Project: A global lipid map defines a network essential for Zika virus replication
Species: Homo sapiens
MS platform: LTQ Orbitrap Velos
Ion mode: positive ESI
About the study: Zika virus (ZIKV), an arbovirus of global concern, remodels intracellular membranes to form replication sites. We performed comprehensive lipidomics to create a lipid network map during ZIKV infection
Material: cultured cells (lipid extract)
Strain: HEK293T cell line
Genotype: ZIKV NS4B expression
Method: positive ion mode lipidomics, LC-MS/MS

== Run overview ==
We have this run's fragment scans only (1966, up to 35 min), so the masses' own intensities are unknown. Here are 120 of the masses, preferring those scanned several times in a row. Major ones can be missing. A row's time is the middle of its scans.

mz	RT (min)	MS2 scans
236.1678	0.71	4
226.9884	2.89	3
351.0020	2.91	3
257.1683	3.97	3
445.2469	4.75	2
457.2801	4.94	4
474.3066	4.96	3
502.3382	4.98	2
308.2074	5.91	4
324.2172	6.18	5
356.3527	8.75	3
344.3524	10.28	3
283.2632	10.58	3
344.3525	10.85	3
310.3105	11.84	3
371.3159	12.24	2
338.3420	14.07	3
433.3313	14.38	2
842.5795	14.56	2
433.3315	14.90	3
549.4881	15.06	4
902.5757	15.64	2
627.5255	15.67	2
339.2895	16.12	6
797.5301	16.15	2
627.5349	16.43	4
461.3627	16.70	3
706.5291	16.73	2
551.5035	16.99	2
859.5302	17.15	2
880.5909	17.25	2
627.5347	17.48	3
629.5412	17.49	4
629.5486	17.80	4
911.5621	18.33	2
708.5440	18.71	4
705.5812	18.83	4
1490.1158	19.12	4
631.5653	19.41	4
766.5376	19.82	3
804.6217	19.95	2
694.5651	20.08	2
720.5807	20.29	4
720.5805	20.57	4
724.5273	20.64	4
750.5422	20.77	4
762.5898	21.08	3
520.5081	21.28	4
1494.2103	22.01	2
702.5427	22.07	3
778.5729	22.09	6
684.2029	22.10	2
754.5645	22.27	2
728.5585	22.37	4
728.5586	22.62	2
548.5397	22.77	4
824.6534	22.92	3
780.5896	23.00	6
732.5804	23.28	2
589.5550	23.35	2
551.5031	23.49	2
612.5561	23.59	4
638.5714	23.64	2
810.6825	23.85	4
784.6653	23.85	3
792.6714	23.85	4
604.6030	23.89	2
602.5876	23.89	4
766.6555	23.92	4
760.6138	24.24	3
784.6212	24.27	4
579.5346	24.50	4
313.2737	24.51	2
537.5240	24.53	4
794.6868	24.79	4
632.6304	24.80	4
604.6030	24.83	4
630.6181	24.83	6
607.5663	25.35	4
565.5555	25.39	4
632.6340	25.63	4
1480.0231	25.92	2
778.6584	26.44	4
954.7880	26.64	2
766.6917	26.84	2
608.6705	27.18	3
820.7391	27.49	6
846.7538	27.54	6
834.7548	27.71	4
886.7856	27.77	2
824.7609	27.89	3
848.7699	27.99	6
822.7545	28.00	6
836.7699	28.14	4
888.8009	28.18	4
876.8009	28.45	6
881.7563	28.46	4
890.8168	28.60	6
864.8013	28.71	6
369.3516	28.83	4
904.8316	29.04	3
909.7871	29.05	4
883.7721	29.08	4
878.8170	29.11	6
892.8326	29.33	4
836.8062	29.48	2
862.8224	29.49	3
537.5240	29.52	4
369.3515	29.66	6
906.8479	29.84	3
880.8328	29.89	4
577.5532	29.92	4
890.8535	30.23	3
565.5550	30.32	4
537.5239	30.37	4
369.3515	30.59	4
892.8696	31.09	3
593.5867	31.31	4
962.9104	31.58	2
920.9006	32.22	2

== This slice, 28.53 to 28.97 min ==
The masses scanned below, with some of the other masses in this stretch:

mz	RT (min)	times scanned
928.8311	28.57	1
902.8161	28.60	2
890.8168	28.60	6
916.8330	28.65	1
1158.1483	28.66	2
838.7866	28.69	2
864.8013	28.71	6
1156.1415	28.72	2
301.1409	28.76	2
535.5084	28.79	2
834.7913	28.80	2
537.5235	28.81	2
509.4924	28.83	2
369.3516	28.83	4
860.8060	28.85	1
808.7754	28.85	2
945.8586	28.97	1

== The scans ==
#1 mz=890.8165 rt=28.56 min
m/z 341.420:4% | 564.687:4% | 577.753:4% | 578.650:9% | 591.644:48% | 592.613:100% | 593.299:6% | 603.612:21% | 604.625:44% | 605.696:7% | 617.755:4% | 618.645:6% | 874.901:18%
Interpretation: Ion formula C56H108NO6+; adduct and structure open. A better scan would help confirm this.

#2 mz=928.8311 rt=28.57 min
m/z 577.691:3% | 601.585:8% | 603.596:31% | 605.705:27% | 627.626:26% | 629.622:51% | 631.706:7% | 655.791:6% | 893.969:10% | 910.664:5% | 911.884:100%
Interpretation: Tentative composition C59H110NO6+.

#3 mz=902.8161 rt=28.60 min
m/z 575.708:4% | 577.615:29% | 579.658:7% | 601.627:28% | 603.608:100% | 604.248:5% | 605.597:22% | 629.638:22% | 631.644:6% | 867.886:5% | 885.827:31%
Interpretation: Ion formula C57H108NO6+; adduct and structure open. Confidence 0.97. Likely class: Glycerolipids. A better scan would help confirm this.

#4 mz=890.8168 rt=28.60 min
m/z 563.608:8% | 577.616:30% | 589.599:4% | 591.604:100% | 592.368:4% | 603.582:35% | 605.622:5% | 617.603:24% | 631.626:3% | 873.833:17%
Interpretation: Tentative composition C56H108NO6+. A better scan would help confirm this.

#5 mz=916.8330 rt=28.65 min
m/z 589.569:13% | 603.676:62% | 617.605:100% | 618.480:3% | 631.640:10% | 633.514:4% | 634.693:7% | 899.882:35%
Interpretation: Tentative composition C58H110NO6+.

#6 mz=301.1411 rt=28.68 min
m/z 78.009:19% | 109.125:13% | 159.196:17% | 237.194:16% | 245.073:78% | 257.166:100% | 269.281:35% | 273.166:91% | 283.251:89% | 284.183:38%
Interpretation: Tentative composition C16H22NaO4+. A better scan would help confirm this.

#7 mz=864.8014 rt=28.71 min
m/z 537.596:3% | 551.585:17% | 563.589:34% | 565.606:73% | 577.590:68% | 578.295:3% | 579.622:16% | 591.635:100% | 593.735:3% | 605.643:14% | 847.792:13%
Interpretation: Ion formula C54H106NO6+; adduct and structure open. A better scan would help confirm this.

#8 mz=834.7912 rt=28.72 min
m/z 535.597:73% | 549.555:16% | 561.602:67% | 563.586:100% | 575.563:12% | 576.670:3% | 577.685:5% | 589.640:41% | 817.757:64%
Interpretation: Tentative composition C53H104NO5+.

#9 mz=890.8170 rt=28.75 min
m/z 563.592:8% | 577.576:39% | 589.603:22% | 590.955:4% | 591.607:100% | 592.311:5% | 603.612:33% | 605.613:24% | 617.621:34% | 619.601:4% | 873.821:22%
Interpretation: Tentative composition C56H108NO6+. A better scan would help confirm this.

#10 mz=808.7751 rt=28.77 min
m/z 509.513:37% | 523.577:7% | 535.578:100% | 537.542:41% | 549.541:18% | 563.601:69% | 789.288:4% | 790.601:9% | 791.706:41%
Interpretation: Tentative composition C51H102NO5+. A better scan would help confirm this.

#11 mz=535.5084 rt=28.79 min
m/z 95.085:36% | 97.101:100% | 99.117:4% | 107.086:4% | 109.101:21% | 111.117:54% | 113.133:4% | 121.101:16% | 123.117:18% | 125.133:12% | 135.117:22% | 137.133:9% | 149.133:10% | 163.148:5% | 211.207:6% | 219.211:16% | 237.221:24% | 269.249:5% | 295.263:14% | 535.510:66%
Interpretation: Peaks explained: 111.117 C8H15+, 97.101 C7H13+, 95.085 C7H11+. Tentative composition C35H67O3+. Confidence 0.58.

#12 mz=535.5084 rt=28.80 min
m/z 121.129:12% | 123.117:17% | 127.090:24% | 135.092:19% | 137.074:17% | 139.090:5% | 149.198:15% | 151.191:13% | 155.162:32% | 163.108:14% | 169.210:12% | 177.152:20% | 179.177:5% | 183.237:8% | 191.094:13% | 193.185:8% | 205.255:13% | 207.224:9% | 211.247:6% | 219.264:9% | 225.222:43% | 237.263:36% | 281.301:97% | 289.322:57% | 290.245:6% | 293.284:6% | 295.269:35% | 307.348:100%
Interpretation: Small ions: 163.108 C6H15N2O3+, 135.092 C8H11N2+, 123.117 C9H15+.

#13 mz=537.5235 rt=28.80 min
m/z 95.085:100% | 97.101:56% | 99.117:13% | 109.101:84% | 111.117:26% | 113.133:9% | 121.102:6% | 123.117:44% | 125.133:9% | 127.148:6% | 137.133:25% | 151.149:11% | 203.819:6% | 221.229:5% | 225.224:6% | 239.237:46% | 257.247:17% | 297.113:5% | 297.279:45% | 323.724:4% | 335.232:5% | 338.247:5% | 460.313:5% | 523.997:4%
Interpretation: Ranked ion formulas (unconfirmed): C35H69O3+ 0.78. If right, neutral C35H68O3, [M+H]+. Small ions: 123.117 C9H15+, 111.117 C8H15+, 109.101 C8H13+, 97.101 C7H13+, 95.085 C7H11+.

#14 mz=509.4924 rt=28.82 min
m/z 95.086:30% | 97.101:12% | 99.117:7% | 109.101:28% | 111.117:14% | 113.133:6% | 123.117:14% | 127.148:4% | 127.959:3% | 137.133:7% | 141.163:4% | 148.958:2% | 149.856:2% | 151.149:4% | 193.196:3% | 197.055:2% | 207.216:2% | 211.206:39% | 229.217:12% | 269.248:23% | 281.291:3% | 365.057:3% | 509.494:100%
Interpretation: Tentative composition C33H65O3+. Confidence 0.81.

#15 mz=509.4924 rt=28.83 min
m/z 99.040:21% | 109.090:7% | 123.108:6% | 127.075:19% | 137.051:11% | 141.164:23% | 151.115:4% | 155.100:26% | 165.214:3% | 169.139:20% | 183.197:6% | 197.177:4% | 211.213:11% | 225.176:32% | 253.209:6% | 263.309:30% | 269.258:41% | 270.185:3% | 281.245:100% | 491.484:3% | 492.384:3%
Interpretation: Tentative composition C33H65O3+. A better scan would help confirm this. Some main peaks are unassigned, so the spectrum may be mixed.

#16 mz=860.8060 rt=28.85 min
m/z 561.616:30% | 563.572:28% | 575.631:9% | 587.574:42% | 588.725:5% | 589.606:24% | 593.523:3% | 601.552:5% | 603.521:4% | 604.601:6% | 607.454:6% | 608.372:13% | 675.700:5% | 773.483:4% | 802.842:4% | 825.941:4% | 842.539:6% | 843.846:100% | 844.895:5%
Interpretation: Assigned ions: 675.700 C46H91O2+, 604.601 C40H78NO2+. Tentative composition C55H106NO5+.

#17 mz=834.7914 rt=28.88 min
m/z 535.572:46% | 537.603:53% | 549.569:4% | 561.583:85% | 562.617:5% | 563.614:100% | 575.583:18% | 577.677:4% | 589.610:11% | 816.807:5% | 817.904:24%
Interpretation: Tentative composition C53H104NO5+. Confidence 0.77.

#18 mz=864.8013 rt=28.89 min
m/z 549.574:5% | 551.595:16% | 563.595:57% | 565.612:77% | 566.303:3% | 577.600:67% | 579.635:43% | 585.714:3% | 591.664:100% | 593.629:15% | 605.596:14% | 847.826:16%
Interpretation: Tentative composition C54H106NO6+.

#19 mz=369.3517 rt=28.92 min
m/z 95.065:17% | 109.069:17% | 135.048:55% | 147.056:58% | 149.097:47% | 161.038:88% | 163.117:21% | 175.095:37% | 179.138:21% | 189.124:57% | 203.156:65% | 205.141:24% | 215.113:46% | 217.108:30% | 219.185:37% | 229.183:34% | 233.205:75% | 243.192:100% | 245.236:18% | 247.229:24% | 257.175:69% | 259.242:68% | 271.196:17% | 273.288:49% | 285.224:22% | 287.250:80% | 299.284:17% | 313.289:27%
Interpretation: Tentative composition C27H45+. A better scan would help confirm this. Some main peaks are unassigned, so the spectrum may be mixed.

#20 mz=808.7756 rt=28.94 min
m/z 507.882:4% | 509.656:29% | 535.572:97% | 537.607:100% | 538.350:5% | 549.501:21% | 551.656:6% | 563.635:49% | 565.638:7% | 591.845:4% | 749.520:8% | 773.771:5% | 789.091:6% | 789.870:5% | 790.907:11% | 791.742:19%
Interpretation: Tentative composition C51H102NO5+. A better scan would help confirm this.

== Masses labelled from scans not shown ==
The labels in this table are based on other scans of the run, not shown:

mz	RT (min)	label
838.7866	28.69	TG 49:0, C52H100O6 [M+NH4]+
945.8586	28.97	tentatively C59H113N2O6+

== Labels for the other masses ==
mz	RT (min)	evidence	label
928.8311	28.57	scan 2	tentatively C59H110NO6+
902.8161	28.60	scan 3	probably C57H108NO6+
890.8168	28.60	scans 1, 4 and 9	probably C56H108NO6+
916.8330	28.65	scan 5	tentatively C58H110NO6+
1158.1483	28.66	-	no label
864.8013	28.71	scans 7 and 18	probably C54H106NO6+
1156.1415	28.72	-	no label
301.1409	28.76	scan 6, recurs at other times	tentatively C16H22NaO4+ (perhaps background, or a peak's tail)
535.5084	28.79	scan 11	tentatively C35H67O3+
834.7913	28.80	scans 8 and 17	tentatively C53H104NO5+
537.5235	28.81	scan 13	no label
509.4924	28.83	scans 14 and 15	tentatively C33H65O3+
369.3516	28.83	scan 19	tentatively C27H45+ (the spectrum may be mixed)
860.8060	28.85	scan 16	tentatively C55H106NO5+
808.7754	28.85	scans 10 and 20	tentatively C51H102NO5+